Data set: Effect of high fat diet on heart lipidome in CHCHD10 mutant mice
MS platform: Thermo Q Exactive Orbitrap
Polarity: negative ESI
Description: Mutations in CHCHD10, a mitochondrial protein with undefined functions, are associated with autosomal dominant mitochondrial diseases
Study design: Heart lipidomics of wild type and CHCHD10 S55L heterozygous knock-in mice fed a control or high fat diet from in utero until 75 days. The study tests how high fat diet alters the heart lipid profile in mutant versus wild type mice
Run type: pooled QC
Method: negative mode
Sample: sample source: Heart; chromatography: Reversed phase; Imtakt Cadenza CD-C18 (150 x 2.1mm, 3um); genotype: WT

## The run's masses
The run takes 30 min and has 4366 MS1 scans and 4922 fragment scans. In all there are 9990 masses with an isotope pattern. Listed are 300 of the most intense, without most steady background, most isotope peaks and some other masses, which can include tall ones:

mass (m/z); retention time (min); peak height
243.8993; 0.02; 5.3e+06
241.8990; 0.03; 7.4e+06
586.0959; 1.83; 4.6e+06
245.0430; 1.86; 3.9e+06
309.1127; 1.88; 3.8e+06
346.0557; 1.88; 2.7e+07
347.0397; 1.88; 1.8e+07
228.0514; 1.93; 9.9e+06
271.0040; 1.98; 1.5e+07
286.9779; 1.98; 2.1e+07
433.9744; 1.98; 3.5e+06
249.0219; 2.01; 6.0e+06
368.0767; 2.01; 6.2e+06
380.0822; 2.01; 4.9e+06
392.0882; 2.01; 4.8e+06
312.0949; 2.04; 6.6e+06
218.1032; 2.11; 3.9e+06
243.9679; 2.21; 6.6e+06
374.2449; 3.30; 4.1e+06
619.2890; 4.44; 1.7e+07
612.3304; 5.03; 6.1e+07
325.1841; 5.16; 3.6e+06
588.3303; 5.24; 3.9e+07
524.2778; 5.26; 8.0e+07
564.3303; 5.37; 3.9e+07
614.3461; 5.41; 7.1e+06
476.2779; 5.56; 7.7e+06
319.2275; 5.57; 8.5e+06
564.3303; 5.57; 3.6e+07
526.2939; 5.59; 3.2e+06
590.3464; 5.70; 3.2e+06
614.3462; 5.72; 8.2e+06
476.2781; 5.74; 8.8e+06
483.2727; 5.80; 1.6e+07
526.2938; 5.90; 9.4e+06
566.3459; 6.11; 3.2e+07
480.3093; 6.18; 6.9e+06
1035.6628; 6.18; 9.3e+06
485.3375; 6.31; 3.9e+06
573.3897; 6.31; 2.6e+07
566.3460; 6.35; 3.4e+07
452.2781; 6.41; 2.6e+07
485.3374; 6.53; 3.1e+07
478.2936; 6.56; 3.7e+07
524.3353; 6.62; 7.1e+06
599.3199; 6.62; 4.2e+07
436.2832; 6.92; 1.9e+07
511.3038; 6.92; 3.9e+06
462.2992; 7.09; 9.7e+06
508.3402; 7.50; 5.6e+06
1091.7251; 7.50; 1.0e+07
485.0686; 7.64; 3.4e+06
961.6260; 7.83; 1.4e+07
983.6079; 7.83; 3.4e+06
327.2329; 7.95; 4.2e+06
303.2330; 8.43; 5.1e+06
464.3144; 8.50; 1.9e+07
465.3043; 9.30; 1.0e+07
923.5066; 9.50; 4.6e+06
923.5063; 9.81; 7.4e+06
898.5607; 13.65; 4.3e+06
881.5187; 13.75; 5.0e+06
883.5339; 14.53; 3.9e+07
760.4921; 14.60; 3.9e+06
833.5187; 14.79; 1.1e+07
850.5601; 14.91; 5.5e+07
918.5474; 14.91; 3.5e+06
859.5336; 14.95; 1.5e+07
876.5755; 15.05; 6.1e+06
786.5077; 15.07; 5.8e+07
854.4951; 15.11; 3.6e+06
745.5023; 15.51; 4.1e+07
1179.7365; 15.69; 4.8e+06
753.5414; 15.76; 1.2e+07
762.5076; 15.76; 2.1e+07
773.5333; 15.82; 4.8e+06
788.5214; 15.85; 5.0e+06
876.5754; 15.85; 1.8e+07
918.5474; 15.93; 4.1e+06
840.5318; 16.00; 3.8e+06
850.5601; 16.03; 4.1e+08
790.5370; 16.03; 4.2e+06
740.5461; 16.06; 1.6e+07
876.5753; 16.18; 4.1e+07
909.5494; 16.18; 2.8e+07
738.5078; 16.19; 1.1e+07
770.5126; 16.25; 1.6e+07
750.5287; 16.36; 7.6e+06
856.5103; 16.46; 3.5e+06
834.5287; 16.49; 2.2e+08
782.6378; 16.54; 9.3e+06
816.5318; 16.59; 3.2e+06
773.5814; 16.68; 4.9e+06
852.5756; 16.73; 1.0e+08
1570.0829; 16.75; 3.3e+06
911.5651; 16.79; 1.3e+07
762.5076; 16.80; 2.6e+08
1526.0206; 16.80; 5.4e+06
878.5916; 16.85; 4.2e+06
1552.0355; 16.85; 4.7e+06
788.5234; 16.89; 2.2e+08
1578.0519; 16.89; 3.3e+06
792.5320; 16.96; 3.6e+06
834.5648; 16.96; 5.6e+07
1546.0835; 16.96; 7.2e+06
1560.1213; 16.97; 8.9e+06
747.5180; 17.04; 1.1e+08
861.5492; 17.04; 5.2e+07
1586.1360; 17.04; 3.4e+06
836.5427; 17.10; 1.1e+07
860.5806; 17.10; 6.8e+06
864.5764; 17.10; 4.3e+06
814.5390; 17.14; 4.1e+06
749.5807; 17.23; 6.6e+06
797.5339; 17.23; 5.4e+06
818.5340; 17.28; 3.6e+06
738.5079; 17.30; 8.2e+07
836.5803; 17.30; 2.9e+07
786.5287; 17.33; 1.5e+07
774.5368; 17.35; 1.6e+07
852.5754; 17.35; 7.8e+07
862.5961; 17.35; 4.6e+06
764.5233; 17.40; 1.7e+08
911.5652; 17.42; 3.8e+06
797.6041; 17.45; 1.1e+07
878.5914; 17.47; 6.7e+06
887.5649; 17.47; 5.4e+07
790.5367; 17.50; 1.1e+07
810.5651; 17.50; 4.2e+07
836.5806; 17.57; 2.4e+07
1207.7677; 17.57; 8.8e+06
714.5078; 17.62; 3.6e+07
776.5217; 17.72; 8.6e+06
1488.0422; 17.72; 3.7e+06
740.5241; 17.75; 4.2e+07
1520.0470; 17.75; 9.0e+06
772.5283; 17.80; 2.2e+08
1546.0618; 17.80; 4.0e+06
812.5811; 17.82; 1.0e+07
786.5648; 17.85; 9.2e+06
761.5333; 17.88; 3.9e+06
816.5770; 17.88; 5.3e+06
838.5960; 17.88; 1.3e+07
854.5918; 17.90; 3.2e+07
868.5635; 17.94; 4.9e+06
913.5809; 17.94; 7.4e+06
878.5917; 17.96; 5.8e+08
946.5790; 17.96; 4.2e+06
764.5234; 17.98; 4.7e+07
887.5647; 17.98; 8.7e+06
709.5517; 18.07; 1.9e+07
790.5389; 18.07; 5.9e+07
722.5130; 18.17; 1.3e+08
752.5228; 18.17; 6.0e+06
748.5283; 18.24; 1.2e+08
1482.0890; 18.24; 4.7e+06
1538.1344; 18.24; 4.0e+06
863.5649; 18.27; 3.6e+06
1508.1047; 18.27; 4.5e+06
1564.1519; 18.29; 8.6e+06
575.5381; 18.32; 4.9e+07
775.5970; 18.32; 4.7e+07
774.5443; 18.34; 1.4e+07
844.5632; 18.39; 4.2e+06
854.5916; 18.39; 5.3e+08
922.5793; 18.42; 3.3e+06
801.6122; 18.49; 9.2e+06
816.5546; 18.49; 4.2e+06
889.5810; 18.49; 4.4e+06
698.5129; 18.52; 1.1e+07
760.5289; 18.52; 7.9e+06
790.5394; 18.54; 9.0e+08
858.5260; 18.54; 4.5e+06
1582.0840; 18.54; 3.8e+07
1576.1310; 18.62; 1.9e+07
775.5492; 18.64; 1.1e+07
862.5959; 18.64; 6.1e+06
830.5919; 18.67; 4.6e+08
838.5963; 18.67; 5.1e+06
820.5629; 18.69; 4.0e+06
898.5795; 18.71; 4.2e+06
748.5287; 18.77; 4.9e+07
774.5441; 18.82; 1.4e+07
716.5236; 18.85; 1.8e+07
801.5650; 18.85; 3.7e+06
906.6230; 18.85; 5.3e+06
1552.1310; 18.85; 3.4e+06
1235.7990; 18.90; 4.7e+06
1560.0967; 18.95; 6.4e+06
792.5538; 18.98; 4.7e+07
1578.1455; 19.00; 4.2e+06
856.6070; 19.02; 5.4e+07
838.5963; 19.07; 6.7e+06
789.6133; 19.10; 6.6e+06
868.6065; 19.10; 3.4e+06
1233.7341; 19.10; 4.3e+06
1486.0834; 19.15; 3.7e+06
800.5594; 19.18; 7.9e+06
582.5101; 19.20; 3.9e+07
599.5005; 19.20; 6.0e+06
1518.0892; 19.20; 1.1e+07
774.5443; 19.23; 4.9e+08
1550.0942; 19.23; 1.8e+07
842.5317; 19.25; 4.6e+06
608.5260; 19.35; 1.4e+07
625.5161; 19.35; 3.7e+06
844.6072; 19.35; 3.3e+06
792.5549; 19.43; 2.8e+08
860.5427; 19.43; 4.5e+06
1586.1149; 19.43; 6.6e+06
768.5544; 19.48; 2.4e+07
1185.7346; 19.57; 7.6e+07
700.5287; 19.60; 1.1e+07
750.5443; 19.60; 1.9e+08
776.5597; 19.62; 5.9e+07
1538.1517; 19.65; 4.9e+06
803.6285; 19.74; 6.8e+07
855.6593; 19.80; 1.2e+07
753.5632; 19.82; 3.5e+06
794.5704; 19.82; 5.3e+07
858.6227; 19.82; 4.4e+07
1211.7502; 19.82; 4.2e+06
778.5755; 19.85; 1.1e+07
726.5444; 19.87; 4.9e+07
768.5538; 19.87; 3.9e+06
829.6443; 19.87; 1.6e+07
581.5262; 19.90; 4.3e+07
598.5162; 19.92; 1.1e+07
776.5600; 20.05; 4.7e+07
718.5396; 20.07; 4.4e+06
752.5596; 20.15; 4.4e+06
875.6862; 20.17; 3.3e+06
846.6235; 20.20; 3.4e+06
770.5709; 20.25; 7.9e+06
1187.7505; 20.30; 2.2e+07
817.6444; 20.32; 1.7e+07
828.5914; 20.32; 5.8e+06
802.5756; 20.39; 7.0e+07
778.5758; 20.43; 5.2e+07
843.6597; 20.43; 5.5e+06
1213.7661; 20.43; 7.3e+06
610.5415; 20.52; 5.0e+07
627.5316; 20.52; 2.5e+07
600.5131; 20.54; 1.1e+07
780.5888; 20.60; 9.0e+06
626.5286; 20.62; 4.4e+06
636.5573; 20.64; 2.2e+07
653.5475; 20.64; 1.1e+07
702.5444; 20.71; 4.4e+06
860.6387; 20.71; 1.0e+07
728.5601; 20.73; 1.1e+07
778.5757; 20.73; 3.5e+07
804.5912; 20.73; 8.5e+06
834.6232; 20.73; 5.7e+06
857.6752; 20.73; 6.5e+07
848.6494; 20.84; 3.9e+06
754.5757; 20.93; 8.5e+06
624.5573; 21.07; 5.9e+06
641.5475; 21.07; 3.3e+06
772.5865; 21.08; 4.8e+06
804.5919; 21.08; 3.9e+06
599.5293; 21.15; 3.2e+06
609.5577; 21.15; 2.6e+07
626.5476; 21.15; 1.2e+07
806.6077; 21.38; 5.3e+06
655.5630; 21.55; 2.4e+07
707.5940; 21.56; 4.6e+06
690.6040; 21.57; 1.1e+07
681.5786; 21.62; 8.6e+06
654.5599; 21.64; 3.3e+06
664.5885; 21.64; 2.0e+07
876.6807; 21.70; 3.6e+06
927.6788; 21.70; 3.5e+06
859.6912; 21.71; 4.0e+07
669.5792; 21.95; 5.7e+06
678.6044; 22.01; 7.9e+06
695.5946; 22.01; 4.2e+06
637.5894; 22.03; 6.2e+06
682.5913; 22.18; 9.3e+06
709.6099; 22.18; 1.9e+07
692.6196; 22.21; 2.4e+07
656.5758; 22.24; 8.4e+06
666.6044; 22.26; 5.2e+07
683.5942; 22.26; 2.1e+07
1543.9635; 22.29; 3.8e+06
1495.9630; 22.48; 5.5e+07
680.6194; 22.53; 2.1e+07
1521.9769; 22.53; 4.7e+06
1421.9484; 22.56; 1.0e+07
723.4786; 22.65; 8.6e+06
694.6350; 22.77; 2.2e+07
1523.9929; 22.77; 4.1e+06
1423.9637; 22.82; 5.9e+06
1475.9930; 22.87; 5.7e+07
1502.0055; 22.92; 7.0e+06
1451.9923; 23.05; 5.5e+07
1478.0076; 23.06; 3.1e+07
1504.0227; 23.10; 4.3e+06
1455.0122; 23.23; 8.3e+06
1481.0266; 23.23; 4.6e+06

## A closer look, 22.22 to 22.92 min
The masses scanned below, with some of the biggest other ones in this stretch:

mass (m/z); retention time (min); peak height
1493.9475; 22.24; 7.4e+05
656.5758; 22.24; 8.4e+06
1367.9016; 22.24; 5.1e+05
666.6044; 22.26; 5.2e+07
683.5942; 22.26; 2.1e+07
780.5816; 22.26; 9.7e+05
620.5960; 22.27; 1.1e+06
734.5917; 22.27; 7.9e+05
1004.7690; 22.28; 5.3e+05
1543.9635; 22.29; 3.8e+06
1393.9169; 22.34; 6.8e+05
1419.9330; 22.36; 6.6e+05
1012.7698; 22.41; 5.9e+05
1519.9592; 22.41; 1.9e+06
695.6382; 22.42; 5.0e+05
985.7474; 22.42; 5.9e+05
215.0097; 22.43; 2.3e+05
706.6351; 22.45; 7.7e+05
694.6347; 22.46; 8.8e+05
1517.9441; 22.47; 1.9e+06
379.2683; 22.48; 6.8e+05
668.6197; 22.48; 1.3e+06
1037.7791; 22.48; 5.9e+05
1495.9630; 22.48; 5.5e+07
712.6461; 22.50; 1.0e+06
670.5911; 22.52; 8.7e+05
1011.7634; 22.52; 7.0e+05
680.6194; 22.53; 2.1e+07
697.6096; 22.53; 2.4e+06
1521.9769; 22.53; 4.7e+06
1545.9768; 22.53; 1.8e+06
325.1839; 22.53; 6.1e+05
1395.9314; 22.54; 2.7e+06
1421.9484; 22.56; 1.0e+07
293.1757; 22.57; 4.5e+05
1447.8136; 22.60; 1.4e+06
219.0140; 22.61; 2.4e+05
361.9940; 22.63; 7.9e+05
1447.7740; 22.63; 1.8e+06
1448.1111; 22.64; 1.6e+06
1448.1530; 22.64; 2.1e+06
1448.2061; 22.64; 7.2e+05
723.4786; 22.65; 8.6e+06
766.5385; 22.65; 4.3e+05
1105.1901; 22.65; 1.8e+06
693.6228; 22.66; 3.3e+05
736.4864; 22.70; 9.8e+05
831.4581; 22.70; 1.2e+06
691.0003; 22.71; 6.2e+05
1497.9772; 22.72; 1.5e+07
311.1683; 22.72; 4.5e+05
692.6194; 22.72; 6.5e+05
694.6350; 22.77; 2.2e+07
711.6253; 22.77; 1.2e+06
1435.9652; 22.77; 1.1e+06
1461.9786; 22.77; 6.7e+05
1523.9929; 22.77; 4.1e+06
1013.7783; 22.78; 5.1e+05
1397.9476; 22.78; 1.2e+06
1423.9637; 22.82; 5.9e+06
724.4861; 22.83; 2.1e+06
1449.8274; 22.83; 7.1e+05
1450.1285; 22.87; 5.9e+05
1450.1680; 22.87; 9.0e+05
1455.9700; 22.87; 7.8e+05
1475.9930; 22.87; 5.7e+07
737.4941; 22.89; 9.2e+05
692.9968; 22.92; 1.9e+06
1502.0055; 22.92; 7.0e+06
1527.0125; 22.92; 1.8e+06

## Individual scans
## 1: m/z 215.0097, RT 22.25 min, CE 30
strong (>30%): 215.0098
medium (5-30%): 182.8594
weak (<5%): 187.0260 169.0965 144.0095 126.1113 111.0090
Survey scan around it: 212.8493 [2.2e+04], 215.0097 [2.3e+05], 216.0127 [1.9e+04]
Likely inorganic or metal-containing ion.

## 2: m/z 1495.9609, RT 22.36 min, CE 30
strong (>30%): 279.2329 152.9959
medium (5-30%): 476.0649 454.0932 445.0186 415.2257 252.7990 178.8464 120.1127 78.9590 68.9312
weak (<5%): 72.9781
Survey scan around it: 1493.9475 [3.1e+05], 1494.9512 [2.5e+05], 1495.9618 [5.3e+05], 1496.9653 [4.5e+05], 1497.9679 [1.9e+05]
Best ion formula, uncertain: C85H141O17P2-. A better scan would help confirm this.
Peaks:
  78.9590: O3P-
  152.9959: C3H6O5P-
  279.2329: C18H31O2-
  415.2257: C21H36O6P-

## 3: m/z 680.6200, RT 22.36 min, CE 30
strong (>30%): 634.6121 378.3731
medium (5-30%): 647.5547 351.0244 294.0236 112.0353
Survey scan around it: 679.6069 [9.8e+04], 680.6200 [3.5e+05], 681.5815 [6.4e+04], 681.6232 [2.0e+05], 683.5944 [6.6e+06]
Composition C42H82NO5-; not identified further.

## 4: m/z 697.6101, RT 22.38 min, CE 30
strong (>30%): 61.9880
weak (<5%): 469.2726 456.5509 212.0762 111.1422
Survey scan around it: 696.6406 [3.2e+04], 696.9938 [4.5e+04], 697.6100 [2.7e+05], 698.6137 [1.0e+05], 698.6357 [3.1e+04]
Elutes with scan 3, and the two masses fit one molecule, C41H81NO3, as [M+HCOO]- there and [M+NO3]- here. From this scan alone: Formula candidates: C41H81N2O6-, score 0.69.

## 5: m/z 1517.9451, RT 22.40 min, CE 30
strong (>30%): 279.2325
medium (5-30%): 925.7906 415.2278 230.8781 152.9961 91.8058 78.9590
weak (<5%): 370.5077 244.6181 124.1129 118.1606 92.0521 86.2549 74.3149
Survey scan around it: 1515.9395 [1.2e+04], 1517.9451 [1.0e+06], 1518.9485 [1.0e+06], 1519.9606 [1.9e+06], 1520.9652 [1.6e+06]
Probably CL 76:12, C85H142O17P2, as [M+Na-2H]-. Another ion of the same compound would help confirm this.
Peaks:
  78.9590: O3P-
  279.2325: C18H31O2-
  415.2278: C28H31O3-

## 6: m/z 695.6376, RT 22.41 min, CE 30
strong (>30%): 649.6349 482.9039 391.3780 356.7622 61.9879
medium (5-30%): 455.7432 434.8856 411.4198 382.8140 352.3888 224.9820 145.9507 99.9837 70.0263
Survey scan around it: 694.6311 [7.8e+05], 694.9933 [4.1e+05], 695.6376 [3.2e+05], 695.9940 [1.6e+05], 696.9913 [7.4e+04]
Composition C43H84NO5-; not identified further. What was isolated is the M+1 isotope of that ion. The spectrum may be mixed.

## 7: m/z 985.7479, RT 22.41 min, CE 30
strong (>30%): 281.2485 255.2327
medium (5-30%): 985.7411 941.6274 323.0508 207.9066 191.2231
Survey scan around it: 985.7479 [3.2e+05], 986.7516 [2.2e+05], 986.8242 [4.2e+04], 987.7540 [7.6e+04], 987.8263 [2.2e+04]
Best ion formula, uncertain: C56H106O11P-.
Structure candidates for C56H107O11P [M-H]-, most likely first:
  CCCCCCCCC=CCCCCCCCC(=O)OCC(COP(=O)(O)OCC(CO)OC(=O)CCCCCCCCCCC)OC(=O)CCCCCCCCCCCCCCCCCCC, p=0.12
  CCCCCCCCC=CCCCCCCCC(=O)OC(CO)COP(=O)(O)OCC(COC(=O)CCCCCCCCCCC)OC(=O)CCCCCCCCCCCCCCCCCCC, p=0.03
  CCCCCCCCC=CCCCCCCCC(=O)OCC(COP(=O)(O)OCC(CO)OC(=O)CCCCCCCCCCCCCCC)OC(=O)CCCCCCCCCCCCCCC, p=0.03
  none of these, p=0.82
Peaks:
  255.2327: C16H31O2-
  281.2485: C18H33O2-
  985.7411: precursor

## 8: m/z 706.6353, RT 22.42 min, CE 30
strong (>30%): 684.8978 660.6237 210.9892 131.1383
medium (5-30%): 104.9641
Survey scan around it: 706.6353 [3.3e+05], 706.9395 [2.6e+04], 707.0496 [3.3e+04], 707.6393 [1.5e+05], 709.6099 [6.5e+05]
Best ion formula, uncertain: C44H84NO5-. Much of the strong signal is not assigned to this ion.

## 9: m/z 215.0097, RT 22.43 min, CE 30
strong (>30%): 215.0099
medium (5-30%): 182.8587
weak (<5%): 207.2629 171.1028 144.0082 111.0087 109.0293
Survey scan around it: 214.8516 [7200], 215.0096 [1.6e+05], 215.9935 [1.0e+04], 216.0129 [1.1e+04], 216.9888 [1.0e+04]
Likely inorganic or metal-containing ion.

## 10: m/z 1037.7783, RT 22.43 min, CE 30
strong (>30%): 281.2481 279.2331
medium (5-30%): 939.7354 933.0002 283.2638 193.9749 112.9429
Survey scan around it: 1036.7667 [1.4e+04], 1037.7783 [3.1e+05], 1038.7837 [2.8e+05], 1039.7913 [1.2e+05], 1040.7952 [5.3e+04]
Best ion formula, uncertain: C60H110O11P-. A better scan would help confirm this.
Structure candidates for C60H111O11P [M-H]-, most likely first:
  CCCCCCCCC=CCCCCCCCC(=O)OCC(O)COP(=O)(O)OCC(COC(=O)CCCCCCCC=CCCCCCCCC)OC(=O)CCCCCCCC=CCCCCCCCC, p=0.27
  none of these, p=0.73
Peaks:
  279.2331: C18H31O2-
  281.2481: C18H33O2-
  283.2638: C18H35O2-

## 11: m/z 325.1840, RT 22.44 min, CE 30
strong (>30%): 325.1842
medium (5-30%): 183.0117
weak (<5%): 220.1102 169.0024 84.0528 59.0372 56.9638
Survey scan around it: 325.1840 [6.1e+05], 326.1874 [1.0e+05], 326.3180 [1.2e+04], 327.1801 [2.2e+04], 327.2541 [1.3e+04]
Likely formula C18H30O3S ([M-H]-, ion C18H29O3S-). Likely class: Benzene and substituted derivatives. A better scan would help confirm this.
Structure candidates for C18H30O3S [M-H]-, most likely first:
  Dodecylbenzenesulfonic acid, CCCCCCCCCCCCc1ccc(S(=O)(=O)O)cc1, p=0.28
  4-dodecan-3-ylbenzenesulfonic acid, CCCCCCCCCC(CC)c1ccc(S(=O)(=O)O)cc1, p=0.13
  2-dodecylbenzenesulfonic acid, CCCCCCCCCCCCc1ccccc1S(=O)(=O)O, p=0.05
  none of these, p=0.54
Peaks:
  183.0117: C8H7O3S-
  220.1102: C13H16O3-•
  325.1842: precursor

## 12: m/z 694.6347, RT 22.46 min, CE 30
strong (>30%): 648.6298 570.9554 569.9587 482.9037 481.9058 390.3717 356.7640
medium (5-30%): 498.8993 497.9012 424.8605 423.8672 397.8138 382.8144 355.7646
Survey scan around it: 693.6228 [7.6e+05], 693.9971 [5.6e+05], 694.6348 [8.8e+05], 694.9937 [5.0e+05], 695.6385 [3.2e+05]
Composition C43H84NO5-; not identified further. Much of the strong signal is not assigned to this ion. The spectrum may be mixed.

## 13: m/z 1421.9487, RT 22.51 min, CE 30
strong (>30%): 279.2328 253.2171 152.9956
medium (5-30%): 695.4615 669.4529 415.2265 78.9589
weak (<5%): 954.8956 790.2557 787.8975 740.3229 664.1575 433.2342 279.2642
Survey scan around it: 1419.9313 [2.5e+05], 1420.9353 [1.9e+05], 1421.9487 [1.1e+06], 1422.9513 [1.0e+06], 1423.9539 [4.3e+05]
Likely formula C79H140O17P2 ([M-H]-, ion C79H139O17P2-).
Peaks:
  78.9589: O3P-
  152.9956: C3H6O5P-
  253.2171: C16H29O2-
  279.2328: C18H31O2-
  415.2265: C21H36O6P-

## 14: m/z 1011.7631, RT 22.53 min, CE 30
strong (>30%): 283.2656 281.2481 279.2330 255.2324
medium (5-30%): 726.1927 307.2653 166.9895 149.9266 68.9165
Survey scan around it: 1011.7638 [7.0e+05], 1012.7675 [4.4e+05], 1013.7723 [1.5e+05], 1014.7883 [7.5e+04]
Likely formula C58H109O11P ([M-H]-, ion C58H108O11P-). Likely class: Glycerophospholipids.
Peaks:
  166.9895: C7H4O3P-
  255.2324: C16H31O2-
  279.2330: C18H31O2-
  281.2481: C18H33O2-

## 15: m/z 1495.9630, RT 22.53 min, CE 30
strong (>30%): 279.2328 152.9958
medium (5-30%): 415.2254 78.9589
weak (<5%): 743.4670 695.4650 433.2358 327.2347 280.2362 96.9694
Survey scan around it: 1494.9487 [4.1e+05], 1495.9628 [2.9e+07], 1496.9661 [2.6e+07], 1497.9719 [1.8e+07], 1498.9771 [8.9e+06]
Comes out with scan 5, and together they fit one molecule, C85H142O17P2, as [M+Na-2H]- there and [M-H]- here. So this ion is probably C85H141O17P2-.
Peaks:
  78.9589: O3P-
  152.9958: C3H6O5P-
  279.2328: C18H31O2-
  415.2254: C21H36O6P-
  433.2358: C21H38O7P-

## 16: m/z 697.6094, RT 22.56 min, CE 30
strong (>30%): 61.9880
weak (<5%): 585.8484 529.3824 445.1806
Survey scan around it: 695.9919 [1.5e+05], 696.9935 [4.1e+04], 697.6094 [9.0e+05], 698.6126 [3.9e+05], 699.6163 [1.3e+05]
Comes out with scan 3, and together they fit one molecule, C41H81NO3, as [M+HCOO]- there and [M+NO3]- here. Without that clue: Formula candidates: C41H81N2O6-, score 0.65.

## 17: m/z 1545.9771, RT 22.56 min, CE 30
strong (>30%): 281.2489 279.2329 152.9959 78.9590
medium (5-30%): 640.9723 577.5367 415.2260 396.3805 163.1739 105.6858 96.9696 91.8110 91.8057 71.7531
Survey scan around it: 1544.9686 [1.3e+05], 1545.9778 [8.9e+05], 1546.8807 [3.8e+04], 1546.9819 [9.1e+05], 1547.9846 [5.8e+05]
Best ion formula, uncertain: C89H141O17P2-. What was isolated is the M+2 isotope of that ion.

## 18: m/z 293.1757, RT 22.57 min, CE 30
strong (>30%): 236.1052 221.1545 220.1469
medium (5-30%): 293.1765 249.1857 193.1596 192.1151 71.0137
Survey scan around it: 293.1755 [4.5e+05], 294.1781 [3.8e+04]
[M-H]- of C17H26O4; probably CC(C)(C)C1=CC(O)(CCC(=O)O)C=C(C(C)(C)C)C1=O or a near isomer.
Structure candidates for C17H26O4 [M-H]-, most likely first:
  CC(C)(C)C1=CC(O)(CCC(=O)O)C=C(C(C)(C)C)C1=O, p=0.46
  none of these, p=0.54
Peaks:
  71.0137: C3H3O2-
  193.1596: C13H21O-
  220.1469: C14H20O2-•
  221.1545: C14H21O2- loss of C3H4O2
  236.1052: C13H16O4-•
  249.1857: C16H25O2- loss of CO2
  293.1765: precursor

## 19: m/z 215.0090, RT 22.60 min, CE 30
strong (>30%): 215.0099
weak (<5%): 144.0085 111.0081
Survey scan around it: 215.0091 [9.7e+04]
[M-H]- of C10H4N2O4; best candidate, uncertain: pyrrolo[3,4-f]isoindole-1,3,5,7-tetrone, O=c1[nH]c(=O)c2cc3c(=O)[nH]c(=O)c3cc12. A better scan would help confirm this.
Structure candidates for C10H4N2O4 [M-H]-, most likely first:
  pyrrolo[3,4-f]isoindole-1,3,5,7-tetrone, O=c1[nH]c(=O)c2cc3c(=O)[nH]c(=O)c3cc12, p=0.61
  none of these, p=0.39

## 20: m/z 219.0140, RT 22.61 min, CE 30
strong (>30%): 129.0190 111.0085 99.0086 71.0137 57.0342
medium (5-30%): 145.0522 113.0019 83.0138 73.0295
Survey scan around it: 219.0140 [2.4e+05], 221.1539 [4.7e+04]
Composition C7H7O8-; not identified further.
Peaks:
  57.0342: C3H5O-
  71.0137: C3H3O2-
  73.0295: C3H5O2-
  83.0138: C4H3O2-
  99.0086: C4H3O3-
  111.0085: C5H3O3-
  129.0190: C5H5O4- loss of C2H2O4

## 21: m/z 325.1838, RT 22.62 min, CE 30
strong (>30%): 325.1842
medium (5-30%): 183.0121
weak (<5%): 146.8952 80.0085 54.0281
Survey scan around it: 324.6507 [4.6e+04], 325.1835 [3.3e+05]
Best ion formula, uncertain: C18H29O3S-. Likely class: Benzene and substituted derivatives. A better scan would help confirm this.
Structure candidates for C18H30O3S [M-H]-, most likely first:
  Dodecylbenzenesulfonic acid, CCCCCCCCCCCCc1ccc(S(=O)(=O)O)cc1, p=0.20
  4-dodecan-3-ylbenzenesulfonic acid, CCCCCCCCCC(CC)c1ccc(S(=O)(=O)O)cc1, p=0.06
  none of these, p=0.74
Peaks:
  183.0121: C8H7O3S-
  325.1842: precursor

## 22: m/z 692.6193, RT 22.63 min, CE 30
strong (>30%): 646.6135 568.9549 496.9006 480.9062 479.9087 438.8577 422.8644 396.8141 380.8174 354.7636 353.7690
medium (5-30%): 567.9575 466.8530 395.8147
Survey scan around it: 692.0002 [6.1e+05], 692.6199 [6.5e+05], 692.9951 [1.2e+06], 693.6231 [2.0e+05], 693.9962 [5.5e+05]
Composition C43H82NO5-; not identified further. Much of the strong signal is not assigned to this ion. The spectrum may be mixed.

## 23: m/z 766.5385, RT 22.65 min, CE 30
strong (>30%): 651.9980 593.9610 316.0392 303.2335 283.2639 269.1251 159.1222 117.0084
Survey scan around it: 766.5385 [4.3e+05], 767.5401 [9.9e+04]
Likely formula C43H78NO8P ([M-H]-, ion C43H77NO8P-).

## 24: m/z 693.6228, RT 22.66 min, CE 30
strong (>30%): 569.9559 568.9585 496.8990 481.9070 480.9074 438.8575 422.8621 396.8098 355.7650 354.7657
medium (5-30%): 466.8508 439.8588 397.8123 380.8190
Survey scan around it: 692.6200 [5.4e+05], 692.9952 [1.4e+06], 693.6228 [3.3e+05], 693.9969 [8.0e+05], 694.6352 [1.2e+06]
Composition C43H82NO5-; not identified further. What was isolated is the M+1 isotope of that ion. The spectrum may be mixed.

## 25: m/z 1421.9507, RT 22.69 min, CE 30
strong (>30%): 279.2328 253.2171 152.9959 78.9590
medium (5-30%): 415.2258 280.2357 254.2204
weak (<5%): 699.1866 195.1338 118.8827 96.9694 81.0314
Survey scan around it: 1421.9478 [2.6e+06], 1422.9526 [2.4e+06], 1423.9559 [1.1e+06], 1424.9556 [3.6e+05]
Best ion formula, uncertain: C79H139O17P2-.
Peaks:
  78.9590: O3P-
  96.9694: H2O4P-
  152.9959: C3H6O5P-
  253.2171: C16H29O2-
  279.2328: C18H31O2-
  415.2258: C21H36O6P-

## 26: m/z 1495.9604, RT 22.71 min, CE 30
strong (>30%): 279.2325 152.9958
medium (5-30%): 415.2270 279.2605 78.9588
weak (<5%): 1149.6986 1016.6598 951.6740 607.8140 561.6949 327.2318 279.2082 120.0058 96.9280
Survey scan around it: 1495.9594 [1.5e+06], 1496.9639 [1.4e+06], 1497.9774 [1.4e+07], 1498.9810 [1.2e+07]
This mass peaks at the same time as that of scan 5, and the two masses fit one molecule, C85H142O17P2, as [M+Na-2H]- there and [M-H]- here. So this ion is probably C85H141O17P2-.
Peaks:
  78.9588: O3P-
  152.9958: C3H6O5P-
  279.2325: C18H31O2-
  415.2270: C28H31O3-

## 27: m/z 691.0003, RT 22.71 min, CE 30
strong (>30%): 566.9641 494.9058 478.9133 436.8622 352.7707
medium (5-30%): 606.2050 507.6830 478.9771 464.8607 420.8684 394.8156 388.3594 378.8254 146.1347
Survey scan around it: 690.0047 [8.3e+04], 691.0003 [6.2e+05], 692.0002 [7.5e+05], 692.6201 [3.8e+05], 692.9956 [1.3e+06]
Likely inorganic or metal-containing ion.

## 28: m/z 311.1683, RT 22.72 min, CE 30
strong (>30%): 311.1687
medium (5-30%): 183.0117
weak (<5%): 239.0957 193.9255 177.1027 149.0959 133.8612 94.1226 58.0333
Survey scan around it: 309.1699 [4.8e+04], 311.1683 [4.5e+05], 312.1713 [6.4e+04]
[M-H]- of C17H28O3S; probably C11-LAS, CCCCCCC(CCCC)c1ccc(S(=O)(=O)O)cc1 or a near isomer. A better scan would help confirm this.
Structure candidates for C17H28O3S [M-H]-, most likely first:
  C11-LAS, CCCCCCC(CCCC)c1ccc(S(=O)(=O)O)cc1, p=0.27
  4-undecan-3-ylbenzenesulfonic acid, CCCCCCCCC(CC)c1ccc(S(=O)(=O)O)cc1, p=0.08
  4-undecylbenzenesulfonic acid, CCCCCCCCCCCc1ccc(S(=O)(=O)O)cc1, p=0.03
  none of these, p=0.62
Peaks:
  183.0117: C8H7O3S-
  311.1687: precursor

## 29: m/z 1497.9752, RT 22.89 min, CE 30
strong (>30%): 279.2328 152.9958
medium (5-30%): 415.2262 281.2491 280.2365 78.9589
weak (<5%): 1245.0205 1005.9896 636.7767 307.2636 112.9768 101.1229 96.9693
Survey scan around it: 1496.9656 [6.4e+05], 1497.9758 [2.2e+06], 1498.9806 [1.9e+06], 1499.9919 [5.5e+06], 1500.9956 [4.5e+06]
A weak lead: CL 76:12, C85H142O17P2, [M-H]-. What was isolated is the M+2 isotope of that ion.

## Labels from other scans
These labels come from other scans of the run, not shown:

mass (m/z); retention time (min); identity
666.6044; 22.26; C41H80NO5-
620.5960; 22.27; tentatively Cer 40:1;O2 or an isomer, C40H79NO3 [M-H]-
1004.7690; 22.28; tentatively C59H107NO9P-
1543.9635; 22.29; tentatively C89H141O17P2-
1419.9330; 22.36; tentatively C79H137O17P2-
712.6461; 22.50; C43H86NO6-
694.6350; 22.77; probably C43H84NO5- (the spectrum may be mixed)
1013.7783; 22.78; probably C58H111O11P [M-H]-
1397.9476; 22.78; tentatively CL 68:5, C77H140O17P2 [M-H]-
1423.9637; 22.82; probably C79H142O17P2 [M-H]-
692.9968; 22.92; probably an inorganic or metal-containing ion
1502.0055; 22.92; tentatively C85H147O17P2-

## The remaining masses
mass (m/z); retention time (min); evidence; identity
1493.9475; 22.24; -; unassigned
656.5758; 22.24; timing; probably [M+Cl]- of the molecule that gives 666.6044 (C40H79NO3)
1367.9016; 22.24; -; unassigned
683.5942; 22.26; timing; probably [M+NO3]- of the molecule that gives 620.5960 (tentatively Cer 40:1;O2 or an isomer)
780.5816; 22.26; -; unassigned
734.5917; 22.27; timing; probably [M+CF3COO]- of the molecule that gives 620.5960 (tentatively Cer 40:1;O2 or an isomer)
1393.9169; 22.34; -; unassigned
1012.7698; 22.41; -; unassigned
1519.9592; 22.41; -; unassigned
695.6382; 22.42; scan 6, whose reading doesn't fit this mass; unassigned
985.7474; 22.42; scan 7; tentatively C56H106O11P-
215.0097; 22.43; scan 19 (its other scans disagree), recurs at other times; tentatively pyrrolo[3,4-f]isoindole-1,3,5,7-tetrone, C10H4N2O4 [M-H]-, usually a lab contaminant (perhaps background, or a peak's tail)
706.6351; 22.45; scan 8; tentatively C44H84NO5- (the spectrum may be mixed)
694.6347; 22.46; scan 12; probably C43H84NO5- (the spectrum may be mixed)
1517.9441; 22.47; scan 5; likely CL 76:12, C85H142O17P2 [M+Na-2H]-
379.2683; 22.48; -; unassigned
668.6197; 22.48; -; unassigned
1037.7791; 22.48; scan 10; tentatively C60H110O11P-
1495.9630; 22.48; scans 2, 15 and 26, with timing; probably [M-H]- of the molecule that gives 1517.9441 (likely CL 76:12)
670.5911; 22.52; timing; probably [M+Cl]- of the molecule that gives 680.6194 (C41H81NO3)
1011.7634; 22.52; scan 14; probably C58H109O11P [M-H]-
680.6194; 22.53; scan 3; probably C42H82NO5-, which with 670.5911 and 697.6096 fits [M+HCOO]- of C41H81NO3
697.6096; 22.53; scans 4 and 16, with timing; probably [M+NO3]- of the molecule that gives 680.6194 (C41H81NO3)
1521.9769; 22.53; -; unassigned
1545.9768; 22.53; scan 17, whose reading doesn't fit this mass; unassigned
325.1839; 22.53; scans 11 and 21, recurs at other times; probably C18H30O3S [M-H]- (perhaps background, or a peak's tail)
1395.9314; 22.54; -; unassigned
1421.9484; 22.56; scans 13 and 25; probably C79H140O17P2 [M-H]-
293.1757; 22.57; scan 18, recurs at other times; likely CC(C)(C)C1=CC(O)(CCC(=O)O)C=C(C(C)(C)C)C1=O or an isomer, C17H26O4 [M-H]-, usually a lab contaminant (perhaps background, or a peak's tail)
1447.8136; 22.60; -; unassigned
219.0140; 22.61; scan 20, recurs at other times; C7H7O8- (perhaps background, or a peak's tail)
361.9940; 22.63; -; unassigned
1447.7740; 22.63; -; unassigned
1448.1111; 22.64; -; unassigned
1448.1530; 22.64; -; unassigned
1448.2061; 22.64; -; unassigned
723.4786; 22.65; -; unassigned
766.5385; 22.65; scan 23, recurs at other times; probably C43H78NO8P [M-H]- (perhaps background, or a peak's tail)
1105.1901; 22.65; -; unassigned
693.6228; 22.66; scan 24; perhaps an isotope peak of C43H82NO5-
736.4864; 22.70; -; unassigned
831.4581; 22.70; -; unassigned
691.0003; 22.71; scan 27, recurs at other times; probably an inorganic or metal-containing ion (perhaps background, or a peak's tail)
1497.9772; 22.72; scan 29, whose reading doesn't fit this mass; unassigned
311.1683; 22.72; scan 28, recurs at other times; likely C11-LAS or an isomer, C17H28O3S [M-H]-, usually a lab contaminant (perhaps background, or a peak's tail)
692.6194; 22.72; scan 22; probably C43H82NO5- (the spectrum may be mixed)
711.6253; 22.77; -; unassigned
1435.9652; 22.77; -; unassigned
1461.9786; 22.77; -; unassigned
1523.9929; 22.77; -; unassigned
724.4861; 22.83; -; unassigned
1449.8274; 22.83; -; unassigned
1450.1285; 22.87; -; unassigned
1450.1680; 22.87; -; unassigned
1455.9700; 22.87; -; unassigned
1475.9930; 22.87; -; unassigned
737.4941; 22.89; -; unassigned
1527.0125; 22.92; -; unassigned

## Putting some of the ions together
- At 22.26 min, 2 masses probably come from one molecule, C40H79NO3: 666.6044 [M+HCOO]- and 656.5758 [M+Cl]-.
- At 22.27 min, 3 masses probably come from one molecule, tentatively Cer 40:1;O2 or an isomer (C40H79NO3): 620.5960 [M-H]-, 683.5942 [M+NO3]- and 734.5917 [M+CF3COO]-.
- At 22.47 min, 2 masses probably come from one molecule, likely CL 76:12 (C85H142O17P2): 1517.9441 [M+Na-2H]- and 1495.9630 [M-H]-.
- At 22.53 min, 3 masses probably come from one molecule, C41H81NO3: 680.6194 [M+HCOO]-, 670.5911 [M+Cl]- and 697.6096 [M+NO3]-.